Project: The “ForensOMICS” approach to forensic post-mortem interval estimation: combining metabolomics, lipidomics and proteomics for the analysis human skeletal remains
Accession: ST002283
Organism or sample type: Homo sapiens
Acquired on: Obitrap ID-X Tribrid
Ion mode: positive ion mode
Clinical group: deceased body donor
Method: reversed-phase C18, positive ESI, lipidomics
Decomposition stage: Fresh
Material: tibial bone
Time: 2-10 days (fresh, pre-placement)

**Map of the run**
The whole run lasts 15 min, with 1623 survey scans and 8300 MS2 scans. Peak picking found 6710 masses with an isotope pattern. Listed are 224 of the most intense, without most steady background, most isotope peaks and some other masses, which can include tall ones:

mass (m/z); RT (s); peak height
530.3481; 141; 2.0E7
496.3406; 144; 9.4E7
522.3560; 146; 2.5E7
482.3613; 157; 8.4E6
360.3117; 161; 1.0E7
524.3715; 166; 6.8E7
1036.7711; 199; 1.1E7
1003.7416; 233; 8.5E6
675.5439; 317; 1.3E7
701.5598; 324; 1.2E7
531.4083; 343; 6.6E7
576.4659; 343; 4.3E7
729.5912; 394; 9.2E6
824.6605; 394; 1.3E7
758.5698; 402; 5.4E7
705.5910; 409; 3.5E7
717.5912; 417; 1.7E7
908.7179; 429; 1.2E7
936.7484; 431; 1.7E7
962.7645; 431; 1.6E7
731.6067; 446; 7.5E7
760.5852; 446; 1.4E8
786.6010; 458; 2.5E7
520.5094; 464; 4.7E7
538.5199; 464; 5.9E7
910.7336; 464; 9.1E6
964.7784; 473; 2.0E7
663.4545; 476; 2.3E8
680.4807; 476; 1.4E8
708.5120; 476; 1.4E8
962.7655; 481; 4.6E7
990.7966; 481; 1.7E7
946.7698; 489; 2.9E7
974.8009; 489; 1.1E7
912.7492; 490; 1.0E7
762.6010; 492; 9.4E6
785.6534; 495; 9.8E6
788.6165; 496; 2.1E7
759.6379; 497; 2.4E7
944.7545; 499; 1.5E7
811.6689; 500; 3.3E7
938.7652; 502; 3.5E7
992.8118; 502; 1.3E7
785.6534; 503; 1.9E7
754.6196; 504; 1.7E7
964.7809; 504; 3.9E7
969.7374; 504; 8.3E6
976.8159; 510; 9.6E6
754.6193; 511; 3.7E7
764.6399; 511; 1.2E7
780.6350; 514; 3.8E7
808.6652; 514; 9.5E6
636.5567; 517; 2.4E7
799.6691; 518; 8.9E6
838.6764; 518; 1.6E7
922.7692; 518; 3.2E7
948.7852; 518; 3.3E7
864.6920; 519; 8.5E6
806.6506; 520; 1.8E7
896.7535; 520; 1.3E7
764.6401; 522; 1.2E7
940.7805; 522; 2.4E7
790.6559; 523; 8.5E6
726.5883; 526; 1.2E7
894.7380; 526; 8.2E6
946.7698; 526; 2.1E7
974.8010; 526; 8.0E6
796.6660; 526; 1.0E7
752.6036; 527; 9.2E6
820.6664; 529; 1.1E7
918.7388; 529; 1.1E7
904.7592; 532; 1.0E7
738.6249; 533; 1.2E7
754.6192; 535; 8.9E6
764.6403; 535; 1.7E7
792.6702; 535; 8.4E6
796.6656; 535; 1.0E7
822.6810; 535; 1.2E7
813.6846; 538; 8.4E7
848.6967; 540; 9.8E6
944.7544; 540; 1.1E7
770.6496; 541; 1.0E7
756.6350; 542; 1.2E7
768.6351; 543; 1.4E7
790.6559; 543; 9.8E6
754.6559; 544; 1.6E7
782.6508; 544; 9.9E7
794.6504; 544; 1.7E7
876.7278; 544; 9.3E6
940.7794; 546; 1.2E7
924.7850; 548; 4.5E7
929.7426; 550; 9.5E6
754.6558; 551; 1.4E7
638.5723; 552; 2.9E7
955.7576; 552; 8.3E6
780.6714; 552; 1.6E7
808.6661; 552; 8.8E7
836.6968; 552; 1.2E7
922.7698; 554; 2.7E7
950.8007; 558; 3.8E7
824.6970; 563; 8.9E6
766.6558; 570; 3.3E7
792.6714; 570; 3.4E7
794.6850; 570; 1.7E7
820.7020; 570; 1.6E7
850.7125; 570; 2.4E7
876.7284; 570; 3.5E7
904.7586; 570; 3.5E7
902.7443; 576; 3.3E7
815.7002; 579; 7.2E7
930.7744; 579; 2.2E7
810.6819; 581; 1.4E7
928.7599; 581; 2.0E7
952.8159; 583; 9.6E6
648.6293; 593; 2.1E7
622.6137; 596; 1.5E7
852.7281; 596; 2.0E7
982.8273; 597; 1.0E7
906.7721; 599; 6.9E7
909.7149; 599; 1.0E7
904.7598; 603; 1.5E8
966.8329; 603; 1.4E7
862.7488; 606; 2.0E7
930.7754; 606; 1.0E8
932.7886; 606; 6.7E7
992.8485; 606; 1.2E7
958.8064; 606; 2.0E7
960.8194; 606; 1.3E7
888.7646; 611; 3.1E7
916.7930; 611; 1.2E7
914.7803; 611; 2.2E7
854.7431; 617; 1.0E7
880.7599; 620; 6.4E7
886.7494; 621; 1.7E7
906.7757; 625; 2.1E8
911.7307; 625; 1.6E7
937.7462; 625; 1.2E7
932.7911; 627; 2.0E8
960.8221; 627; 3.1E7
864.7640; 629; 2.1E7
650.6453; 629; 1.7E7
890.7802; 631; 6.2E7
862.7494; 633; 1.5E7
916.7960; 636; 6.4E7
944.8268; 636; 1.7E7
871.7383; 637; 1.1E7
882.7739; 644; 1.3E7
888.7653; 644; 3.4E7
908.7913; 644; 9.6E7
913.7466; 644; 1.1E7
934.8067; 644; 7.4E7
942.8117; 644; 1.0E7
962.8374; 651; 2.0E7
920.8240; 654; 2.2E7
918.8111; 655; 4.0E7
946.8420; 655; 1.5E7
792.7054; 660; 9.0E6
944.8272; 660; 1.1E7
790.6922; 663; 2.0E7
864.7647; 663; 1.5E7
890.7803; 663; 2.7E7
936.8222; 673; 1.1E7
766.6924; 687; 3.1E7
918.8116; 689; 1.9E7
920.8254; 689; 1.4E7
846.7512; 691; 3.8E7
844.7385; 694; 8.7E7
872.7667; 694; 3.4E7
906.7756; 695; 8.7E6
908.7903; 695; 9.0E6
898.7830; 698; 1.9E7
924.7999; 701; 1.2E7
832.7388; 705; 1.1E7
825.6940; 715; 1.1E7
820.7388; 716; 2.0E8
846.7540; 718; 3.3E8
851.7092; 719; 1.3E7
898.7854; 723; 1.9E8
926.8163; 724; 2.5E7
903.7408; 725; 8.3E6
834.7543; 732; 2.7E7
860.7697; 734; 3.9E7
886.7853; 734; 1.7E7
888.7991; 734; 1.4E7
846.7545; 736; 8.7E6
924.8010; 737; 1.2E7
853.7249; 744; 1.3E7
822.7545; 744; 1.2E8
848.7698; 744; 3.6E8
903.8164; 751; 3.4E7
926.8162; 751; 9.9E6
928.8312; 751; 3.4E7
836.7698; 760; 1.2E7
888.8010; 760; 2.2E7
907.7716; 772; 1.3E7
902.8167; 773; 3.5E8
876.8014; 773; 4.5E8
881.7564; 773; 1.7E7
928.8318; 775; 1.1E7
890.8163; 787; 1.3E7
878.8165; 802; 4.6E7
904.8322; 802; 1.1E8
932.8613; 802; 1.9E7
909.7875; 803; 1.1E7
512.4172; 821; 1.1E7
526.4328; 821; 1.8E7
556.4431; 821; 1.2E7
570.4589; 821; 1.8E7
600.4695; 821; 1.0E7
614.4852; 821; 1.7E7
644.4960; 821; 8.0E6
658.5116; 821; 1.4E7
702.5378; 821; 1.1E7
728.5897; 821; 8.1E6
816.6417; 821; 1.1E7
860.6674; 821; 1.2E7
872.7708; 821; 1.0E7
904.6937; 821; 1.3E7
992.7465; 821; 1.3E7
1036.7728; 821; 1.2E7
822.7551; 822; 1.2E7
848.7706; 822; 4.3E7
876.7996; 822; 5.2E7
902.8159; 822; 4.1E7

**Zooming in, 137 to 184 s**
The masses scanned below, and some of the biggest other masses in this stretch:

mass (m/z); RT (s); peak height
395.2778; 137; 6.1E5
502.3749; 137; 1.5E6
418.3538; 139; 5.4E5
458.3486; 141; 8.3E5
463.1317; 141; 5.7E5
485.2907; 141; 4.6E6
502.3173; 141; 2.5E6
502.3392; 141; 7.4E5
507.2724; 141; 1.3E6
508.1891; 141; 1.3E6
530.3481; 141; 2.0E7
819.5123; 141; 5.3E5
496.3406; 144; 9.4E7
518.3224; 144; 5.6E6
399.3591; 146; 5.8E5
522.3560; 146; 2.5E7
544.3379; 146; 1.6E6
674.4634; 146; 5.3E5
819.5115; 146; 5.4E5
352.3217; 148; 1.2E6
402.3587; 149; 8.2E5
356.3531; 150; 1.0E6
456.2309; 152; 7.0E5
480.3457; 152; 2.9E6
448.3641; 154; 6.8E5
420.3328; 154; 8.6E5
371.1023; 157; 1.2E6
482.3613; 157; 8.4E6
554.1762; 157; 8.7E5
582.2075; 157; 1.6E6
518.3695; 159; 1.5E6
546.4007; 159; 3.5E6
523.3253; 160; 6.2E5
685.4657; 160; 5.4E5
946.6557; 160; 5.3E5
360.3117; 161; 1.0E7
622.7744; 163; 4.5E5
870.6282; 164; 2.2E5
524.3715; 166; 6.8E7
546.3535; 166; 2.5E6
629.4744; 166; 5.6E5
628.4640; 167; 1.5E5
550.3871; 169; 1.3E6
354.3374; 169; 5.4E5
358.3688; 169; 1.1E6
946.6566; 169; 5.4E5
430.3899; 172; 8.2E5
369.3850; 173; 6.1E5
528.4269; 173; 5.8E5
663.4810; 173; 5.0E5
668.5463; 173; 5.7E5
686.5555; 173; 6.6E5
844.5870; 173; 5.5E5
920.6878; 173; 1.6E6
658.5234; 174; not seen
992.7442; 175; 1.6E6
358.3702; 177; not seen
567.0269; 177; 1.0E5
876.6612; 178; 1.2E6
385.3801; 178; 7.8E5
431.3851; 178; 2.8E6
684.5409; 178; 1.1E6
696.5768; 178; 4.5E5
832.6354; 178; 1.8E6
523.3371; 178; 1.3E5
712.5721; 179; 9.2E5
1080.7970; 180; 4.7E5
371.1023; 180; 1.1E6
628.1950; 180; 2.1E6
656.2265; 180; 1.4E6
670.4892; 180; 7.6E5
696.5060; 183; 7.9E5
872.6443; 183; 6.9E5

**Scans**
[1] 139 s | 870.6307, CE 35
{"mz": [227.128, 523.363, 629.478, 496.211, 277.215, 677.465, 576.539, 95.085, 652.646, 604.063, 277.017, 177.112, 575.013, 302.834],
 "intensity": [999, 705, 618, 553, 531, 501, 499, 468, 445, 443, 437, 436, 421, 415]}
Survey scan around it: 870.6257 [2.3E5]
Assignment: Low-mass fragments fit 95.085 C7H11+. No formula scored well. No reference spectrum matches.

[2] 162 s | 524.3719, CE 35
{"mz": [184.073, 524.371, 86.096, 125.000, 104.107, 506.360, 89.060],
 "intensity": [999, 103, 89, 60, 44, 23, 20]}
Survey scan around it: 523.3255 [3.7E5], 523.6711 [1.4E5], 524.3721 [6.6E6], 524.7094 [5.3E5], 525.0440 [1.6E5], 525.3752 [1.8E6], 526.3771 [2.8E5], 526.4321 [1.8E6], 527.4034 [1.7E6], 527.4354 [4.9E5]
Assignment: [M+H]+ of LPC 18:0, C26H54NO7P (rule-based lipid annotation).
Peak assignments: 86.096 C5H12N+; 104.107 C5H14NO+; 125.000 C2H6O4P+; 184.073 C5H15NO4P+; 524.371 precursor

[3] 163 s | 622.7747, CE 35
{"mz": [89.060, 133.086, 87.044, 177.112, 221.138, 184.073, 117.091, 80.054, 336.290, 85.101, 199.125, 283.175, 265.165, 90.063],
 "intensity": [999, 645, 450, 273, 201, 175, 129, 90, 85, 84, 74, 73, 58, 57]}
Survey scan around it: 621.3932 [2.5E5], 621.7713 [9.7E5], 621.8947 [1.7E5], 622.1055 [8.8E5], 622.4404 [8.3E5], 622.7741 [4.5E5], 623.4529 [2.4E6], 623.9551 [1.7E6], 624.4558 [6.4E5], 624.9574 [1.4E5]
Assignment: Low-mass fragments fit 117.091 C6H13O2+, 89.060 C4H9O2+, 87.044 C4H7O2+, 85.101 C6H13+. No formula scored well. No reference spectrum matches. The spectrum may be mixed.

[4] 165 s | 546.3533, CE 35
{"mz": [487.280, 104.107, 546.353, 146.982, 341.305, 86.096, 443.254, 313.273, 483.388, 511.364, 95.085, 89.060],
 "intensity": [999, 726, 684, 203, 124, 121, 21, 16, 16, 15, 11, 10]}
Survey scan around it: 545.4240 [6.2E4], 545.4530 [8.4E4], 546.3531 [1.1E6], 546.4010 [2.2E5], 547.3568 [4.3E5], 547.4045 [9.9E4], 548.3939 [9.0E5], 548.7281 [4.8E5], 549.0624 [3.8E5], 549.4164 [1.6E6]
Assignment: Elutes with scan 2, and together they fit one molecule, C26H54NO7P, as [M+H]+ there and [M+Na]+ here. C26H54NO7P, seen as [M+Na]+: LPC 18:0. Compound class: lysophosphatidylcholine.
Peak assignments: 86.096 C5H12N+; 95.085 C7H11+; 104.107 C5H14NO+; 146.982 C2H5NaO4P+; 341.305 C21H41O3+; 443.254 C21H41NaO6P+; 487.280 C23H45NaO7P+ loss of C3H9N; 546.353 precursor

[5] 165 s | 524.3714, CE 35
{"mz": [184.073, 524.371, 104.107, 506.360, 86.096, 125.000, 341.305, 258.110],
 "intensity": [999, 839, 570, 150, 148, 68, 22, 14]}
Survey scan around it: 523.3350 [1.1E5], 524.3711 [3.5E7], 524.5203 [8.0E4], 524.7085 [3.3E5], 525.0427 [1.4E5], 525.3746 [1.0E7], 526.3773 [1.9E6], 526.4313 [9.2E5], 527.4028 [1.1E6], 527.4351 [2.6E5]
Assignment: lysophosphatidylcholine; LPC 18:0; C26H54NO7P; [M+H]+.
Peak assignments: 86.096 C5H12N+; 104.107 C5H14NO+; 125.000 C2H6O4P+; 184.073 C5H15NO4P+; 506.360 C26H53NO6P+ loss of H2O; 524.371 precursor

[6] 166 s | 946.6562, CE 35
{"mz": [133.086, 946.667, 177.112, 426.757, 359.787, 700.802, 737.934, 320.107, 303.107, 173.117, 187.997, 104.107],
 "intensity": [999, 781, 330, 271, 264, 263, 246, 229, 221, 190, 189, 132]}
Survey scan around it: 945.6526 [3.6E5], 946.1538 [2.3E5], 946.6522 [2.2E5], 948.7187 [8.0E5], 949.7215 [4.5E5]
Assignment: Low-mass fragments fit 104.107 C5H14NO+. No formula scored well. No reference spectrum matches. The spectrum may be mixed.

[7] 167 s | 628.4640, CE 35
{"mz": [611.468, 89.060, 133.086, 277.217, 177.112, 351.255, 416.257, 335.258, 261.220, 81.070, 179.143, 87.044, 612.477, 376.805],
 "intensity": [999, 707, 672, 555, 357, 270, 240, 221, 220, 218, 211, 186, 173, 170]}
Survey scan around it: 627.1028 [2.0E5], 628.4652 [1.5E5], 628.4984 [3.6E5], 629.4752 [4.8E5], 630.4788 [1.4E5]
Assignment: Ion formula probably C31H66NO11+. This spectrum alone may not be enough to confirm it. Confidence 0.66. The spectrum may be mixed.
Chance of each structure for C31H62O11 [M+NH4]+: CCCCCCCCCCCCCOCCOCCOCCOCCOCCOCCOCCOCCOCC(=O)O 36%; none of these 64%
Peak assignments: 81.070 C6H9+; 87.044 C4H7O2+; 89.060 C4H9O2+; 177.112 C8H17O4+; 179.143 C12H19O+; 261.220 C18H29O+; 277.217 C18H29O2+; 335.258 C21H35O3+

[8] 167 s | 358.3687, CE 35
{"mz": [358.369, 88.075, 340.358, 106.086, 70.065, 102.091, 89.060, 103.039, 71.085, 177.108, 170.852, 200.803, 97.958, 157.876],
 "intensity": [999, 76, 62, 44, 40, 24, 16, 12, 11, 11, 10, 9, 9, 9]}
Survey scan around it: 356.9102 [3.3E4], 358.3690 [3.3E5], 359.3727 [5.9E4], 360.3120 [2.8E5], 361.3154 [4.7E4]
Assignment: Ion formula C22H48NO2+; adduct and structure open. Confidence 1.00.
Peak assignments: 71.085 C5H11+; 340.358 C22H46NO+ loss of H2O; 358.369 precursor

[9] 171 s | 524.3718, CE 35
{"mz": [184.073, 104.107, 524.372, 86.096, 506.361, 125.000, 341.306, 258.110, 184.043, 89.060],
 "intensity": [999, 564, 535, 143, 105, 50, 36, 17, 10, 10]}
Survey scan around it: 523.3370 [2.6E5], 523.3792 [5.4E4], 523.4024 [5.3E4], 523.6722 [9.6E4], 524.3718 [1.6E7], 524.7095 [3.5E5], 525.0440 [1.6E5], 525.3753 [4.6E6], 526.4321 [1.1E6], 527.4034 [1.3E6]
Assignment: LPC 18:0, C26H54NO7P, [M+H]+; lysophosphatidylcholine by its class-specific fragments.
Peak assignments: 86.096 C5H12N+; 104.107 C5H14NO+; 125.000 C2H6O4P+; 184.073 C5H15NO4P+; 506.361 C26H53NO6P+ loss of H2O; 524.372 precursor

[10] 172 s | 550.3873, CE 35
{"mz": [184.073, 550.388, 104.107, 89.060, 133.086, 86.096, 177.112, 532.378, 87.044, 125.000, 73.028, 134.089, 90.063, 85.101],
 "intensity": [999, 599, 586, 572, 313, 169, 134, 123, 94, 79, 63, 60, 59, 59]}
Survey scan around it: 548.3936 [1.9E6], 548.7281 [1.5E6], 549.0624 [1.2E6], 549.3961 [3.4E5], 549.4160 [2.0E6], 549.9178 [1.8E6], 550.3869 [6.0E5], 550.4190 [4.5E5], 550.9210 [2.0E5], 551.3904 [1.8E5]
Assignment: Lipid LPC 20:1 (C28H56NO7P, [M+H]+); chains and positions are not fixed. Confidence 0.90.
Peak assignments: 73.028 C3H5O2+; 85.101 C6H13+; 86.096 C5H12N+; 87.044 C4H7O2+; 104.107 C5H14NO+; 125.000 C2H6O4P+; 184.073 C5H15NO4P+; 532.378 C28H55NO6P+ loss of H2O; 550.388 precursor

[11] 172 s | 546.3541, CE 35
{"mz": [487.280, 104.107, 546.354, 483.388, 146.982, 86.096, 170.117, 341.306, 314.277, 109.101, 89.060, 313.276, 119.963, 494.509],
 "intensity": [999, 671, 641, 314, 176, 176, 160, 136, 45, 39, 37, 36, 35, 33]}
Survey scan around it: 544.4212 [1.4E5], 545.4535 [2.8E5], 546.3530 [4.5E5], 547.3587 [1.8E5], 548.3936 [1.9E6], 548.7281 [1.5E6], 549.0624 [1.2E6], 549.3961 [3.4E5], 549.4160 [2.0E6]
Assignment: Comes out with scan 2, and the two masses fit one molecule, C26H54NO7P, as [M+H]+ there and [M+Na]+ here. Tentative: LPC 18:0 (C26H54NO7P, [M+Na]+). Belongs to lysophosphatidylcholine.
Peak assignments: 86.096 C5H12N+; 104.107 C5H14NO+; 109.101 C8H13+; 146.982 C2H5NaO4P+; 341.306 C21H41O3+; 487.280 C23H45NaO7P+ loss of C3H9N; 546.354 precursor

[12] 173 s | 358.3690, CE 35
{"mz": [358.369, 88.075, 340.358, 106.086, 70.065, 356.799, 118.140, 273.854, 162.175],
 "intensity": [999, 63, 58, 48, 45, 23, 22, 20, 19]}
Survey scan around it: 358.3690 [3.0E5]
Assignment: Ion formula C22H48NO2+; adduct and structure open. Confidence 1.00.
Peak assignments: 340.358 C22H46NO+ loss of H2O; 358.369 precursor

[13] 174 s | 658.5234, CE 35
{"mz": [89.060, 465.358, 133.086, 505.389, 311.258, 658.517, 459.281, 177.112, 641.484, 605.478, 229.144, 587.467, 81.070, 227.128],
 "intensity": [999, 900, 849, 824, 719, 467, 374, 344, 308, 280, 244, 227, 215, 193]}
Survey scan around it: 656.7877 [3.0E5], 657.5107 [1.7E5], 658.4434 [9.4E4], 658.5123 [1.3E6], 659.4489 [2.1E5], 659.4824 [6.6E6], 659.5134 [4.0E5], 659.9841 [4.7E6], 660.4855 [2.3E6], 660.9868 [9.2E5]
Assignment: Low-mass fragments fit 89.060 C4H9O2+, 81.070 C6H9+. No formula scored well. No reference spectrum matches.

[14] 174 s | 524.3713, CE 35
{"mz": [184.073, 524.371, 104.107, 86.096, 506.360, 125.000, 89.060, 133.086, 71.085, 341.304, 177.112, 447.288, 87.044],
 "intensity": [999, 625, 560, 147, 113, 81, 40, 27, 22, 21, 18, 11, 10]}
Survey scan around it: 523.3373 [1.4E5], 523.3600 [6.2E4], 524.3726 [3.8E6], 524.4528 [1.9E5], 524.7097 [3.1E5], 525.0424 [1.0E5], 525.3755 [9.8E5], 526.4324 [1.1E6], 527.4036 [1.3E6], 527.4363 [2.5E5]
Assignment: LPC 18:0, C26H54NO7P, [M+H]+; lysophosphatidylcholine by its class-specific fragments.
Peak assignments: 86.096 C5H12N+; 104.107 C5H14NO+; 125.000 C2H6O4P+; 184.073 C5H15NO4P+; 506.360 C26H53NO6P+ loss of H2O; 524.371 precursor

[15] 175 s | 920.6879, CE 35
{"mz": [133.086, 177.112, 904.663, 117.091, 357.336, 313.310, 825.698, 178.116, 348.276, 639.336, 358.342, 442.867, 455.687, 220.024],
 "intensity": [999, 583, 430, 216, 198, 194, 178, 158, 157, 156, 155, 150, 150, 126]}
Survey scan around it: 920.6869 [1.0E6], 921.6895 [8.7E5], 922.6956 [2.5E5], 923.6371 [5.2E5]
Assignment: Likely formula C46H94O16 ([M+NH4]+, ion C46H98NO16+). This scan alone may not settle the call. Confidence 0.81.
Chance of each structure for C46H94O16 [M+NH4]+: CCCCCCCCCCCCCCCCOCCOCCOCCOCCOCCOCCOCCOCCOCCOCCOCCOCCOCCOCCOCCO 44%; none of these 56%
Peak assignments: 117.091 C6H13O2+; 177.112 C8H17O4+; 220.024 C10H6NO5+; 313.310 C20H41O2+; 348.276 C18H38NO5+; 357.336 C22H45O3+

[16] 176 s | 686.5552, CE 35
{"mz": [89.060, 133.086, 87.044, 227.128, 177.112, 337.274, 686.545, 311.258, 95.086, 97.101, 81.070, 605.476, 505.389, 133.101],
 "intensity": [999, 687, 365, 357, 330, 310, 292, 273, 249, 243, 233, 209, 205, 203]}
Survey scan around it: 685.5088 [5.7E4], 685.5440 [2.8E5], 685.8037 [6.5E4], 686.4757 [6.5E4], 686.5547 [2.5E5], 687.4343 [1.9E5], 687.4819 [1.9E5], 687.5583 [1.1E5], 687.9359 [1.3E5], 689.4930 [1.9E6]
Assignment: Low-mass fragments fit 97.101 C7H13+, 95.086 C7H11+, 89.060 C4H9O2+, 87.044 C4H7O2+, 81.070 C6H9+. No formula scored well. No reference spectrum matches.

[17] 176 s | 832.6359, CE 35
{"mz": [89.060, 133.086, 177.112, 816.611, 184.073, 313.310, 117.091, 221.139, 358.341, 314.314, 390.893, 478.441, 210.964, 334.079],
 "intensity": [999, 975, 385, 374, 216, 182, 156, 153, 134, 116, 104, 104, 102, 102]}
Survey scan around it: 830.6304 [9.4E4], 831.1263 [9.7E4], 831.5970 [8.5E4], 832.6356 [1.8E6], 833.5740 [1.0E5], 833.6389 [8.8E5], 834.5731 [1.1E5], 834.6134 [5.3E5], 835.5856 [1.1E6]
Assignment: Tentatively CCCCCCCCCCCCCCCCOCCOCCOCCOCCOCCOCCOCCOCCOCCOCCOCCOCCOCCO or a related isomer (C42H86O14, [M+NH4]+). Confidence 0.55. Likely class: Organooxygen compounds.
Peak assignments: 89.060 C4H9O2+; 117.091 C6H13O2+; 177.112 C8H17O4+; 221.139 C10H21O5+; 313.310 C20H41O2+

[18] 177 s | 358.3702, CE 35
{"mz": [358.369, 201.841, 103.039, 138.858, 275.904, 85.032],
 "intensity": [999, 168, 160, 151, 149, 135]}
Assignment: Ion formula probably C22H48NO2+. This scan alone may not settle the call.

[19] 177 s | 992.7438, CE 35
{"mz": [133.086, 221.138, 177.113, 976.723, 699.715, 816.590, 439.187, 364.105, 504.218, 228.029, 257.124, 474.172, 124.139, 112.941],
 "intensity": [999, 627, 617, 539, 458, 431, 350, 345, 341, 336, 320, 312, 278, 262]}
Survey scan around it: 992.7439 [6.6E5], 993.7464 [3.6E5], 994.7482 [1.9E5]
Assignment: No formula scored well. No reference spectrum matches.

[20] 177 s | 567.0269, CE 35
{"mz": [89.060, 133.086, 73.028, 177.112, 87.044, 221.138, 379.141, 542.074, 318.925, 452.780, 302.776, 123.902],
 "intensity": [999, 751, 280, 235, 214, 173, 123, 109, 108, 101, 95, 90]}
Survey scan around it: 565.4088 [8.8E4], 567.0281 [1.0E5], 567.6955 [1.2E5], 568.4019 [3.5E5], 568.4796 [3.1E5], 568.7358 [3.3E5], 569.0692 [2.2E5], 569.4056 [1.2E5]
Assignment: Low-mass fragments fit 89.060 C4H9O2+, 87.044 C4H7O2+, 73.028 C3H5O2+. No formula scored well. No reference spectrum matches.

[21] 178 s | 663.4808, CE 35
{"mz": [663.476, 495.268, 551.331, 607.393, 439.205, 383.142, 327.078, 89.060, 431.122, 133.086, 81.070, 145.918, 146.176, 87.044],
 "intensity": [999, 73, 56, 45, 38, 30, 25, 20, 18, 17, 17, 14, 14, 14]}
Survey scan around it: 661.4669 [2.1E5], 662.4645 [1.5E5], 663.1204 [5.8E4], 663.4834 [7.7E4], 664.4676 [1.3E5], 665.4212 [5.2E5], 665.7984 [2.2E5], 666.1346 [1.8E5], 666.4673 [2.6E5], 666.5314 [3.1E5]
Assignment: Ion formula probably C37H68NaO8+. This spectrum alone may not be enough to confirm it.

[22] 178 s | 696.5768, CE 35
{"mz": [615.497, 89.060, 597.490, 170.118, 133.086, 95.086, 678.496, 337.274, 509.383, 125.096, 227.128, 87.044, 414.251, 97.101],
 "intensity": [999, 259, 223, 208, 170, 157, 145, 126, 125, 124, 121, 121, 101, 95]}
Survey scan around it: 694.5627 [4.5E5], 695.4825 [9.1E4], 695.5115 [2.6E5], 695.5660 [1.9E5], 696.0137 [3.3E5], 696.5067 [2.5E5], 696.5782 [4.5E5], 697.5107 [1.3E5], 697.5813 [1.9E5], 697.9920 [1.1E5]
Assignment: Ion formula probably C41H78NO7+. Confidence 0.54. The spectrum may be mixed.
Peak assignments: 87.044 C4H7O2+; 95.086 C7H11+; 97.101 C7H13+; 125.096 C8H13O+; 170.118 C9H16NO2+; 227.128 C12H19O4+; 337.274 C21H37O3+; 509.383 C30H53O6+; 597.490 C39H65O4+; 615.497 C39H67O5+

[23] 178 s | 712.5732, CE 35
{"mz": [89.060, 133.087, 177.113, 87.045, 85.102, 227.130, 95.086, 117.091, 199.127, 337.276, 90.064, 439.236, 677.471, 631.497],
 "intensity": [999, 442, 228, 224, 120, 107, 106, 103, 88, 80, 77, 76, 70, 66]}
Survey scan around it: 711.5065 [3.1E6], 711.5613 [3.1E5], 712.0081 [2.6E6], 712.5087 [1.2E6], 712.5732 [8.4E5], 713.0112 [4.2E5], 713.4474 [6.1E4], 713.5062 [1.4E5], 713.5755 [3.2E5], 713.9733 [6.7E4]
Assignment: Low-mass fragments fit 117.091 C6H13O2+, 95.086 C7H11+, 89.060 C4H9O2+, 87.045 C4H7O2+, 85.102 C6H13+. No formula scored well. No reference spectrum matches. The spectrum may be mixed.

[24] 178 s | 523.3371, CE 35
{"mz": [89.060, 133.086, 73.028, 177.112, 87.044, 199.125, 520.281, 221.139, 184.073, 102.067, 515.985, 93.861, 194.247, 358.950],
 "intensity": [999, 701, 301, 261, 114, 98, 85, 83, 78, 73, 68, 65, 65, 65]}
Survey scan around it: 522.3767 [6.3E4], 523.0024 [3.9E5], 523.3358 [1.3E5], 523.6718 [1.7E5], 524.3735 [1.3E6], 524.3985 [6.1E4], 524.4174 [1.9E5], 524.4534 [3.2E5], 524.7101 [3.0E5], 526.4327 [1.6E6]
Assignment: Low-mass fragments fit 89.060 C4H9O2+, 87.044 C4H7O2+, 73.028 C3H5O2+. Candidate ion formulas, none certain: C28H47N2O7+, score 0.19. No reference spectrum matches. The spectrum may be mixed.

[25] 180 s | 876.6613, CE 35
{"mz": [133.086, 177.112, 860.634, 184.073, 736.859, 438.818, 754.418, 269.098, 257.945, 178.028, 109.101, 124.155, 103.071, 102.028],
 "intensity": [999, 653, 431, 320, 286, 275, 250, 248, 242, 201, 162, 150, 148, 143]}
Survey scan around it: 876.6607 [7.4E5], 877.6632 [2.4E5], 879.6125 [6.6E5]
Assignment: Low-mass fragments fit 109.101 C8H13+. No formula scored well. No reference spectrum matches.

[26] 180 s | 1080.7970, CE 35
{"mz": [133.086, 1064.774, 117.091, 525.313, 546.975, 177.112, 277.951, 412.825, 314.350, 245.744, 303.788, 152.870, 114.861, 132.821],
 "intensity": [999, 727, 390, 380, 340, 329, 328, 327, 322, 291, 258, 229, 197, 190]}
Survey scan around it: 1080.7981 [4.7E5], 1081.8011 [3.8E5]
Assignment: Ion formula probably C54H114NO19+. This spectrum alone may not be enough to confirm it. Some main peaks are unassigned, so the spectrum may be mixed.

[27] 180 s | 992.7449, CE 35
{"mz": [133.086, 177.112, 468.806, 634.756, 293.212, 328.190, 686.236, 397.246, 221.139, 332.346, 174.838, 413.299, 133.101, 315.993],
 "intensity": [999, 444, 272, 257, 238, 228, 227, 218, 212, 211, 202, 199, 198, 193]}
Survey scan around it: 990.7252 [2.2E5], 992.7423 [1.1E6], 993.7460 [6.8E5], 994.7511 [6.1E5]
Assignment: No formula scored well. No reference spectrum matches.

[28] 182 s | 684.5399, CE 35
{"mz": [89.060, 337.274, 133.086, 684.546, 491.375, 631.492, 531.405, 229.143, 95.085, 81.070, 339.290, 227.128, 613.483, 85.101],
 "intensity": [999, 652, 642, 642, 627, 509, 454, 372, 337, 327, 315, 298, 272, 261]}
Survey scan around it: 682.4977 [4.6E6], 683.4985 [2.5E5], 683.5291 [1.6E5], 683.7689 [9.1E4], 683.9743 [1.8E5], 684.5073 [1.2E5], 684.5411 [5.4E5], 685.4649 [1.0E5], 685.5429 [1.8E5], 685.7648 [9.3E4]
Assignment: Low-mass fragments fit 95.085 C7H11+, 89.060 C4H9O2+, 85.101 C6H13+, 81.070 C6H9+. No formula scored well. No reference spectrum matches.

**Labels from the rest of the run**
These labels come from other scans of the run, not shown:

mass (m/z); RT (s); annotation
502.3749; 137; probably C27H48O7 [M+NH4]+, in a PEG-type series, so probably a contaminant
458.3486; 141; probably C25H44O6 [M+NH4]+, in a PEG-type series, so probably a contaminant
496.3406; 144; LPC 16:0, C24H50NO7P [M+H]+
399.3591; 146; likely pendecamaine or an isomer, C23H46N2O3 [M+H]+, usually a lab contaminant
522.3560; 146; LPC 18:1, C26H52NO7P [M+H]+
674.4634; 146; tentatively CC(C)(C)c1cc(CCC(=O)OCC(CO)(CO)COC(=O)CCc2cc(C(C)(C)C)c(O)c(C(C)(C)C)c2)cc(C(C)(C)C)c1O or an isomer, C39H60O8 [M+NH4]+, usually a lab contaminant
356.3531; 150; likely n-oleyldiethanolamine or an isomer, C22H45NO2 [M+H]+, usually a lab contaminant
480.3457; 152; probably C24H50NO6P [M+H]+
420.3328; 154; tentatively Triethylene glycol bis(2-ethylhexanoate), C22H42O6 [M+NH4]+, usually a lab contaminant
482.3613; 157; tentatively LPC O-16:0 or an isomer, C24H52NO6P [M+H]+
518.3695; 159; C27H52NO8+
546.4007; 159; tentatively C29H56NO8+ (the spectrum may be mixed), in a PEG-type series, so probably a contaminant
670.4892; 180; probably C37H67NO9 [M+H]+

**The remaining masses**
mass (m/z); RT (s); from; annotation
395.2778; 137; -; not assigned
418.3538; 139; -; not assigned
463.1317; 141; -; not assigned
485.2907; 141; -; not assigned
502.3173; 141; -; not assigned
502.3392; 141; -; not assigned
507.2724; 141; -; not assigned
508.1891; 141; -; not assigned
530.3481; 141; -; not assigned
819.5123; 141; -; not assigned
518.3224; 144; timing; probably [M+Na]+ of the molecule that gives 496.3406 (LPC 16:0)
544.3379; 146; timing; probably [M+Na]+ of the molecule that gives 522.3560 (LPC 18:1)
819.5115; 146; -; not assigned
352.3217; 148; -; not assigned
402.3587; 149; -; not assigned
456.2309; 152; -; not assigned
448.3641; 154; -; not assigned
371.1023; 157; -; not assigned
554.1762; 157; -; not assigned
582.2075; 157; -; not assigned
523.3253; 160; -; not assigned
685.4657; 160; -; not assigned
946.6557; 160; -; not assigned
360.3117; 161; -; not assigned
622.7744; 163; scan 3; not assigned
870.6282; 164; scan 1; not assigned
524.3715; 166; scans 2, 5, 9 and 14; LPC 18:0, C26H54NO7P [M+H]+
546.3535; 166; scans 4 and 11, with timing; probably [M+Na]+ of the molecule that gives 524.3715 (LPC 18:0)
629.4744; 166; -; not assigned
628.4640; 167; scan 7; tentatively C31H66NO11+ (the spectrum may be mixed)
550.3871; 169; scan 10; LPC 20:1, C28H56NO7P [M+H]+
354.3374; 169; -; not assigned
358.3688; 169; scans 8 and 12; C22H48NO2+
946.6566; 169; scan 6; not assigned
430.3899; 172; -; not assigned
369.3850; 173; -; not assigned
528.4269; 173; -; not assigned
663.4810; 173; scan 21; tentatively C37H68NaO8+
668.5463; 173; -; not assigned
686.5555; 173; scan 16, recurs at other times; not assigned (perhaps background, or a peak's tail)
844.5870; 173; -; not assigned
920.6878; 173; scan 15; probably C46H94O16 [M+NH4]+
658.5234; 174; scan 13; not assigned
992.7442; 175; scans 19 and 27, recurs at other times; not assigned (perhaps background, or a peak's tail)
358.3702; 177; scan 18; tentatively C22H48NO2+ (not in the survey scan, so doubtful)
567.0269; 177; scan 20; not assigned
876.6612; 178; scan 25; not assigned
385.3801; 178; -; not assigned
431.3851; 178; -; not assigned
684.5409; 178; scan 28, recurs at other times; not assigned (perhaps background, or a peak's tail)
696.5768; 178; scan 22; tentatively C41H78NO7+ (the spectrum may be mixed)
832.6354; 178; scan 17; tentatively CCCCCCCCCCCCCCCCOCCOCCOCCOCCOCCOCCOCCOCCOCCOCCOCCOCCOCCO or an isomer, C42H86O14 [M+NH4]+, usually a lab contaminant
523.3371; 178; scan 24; not assigned
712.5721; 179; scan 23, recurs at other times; not assigned (perhaps background, or a peak's tail)
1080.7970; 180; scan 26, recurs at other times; tentatively C54H114NO19+ (the spectrum may be mixed) (perhaps background, or a peak's tail)
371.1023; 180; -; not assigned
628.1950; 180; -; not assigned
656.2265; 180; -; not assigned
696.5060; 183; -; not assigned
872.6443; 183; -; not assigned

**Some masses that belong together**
- At 144 s, 2 masses probably come from one molecule, LPC 16:0 (C24H50NO7P): 496.3406 [M+H]+ and 518.3224 [M+Na]+.
- At 146 s, 2 masses probably come from one molecule, LPC 18:1 (C26H52NO7P): 522.3560 [M+H]+ and 544.3379 [M+Na]+.
- At 166 s, 2 masses probably come from one molecule, LPC 18:0 (C26H54NO7P): 524.3715 [M+H]+ and 546.3535 [M+Na]+.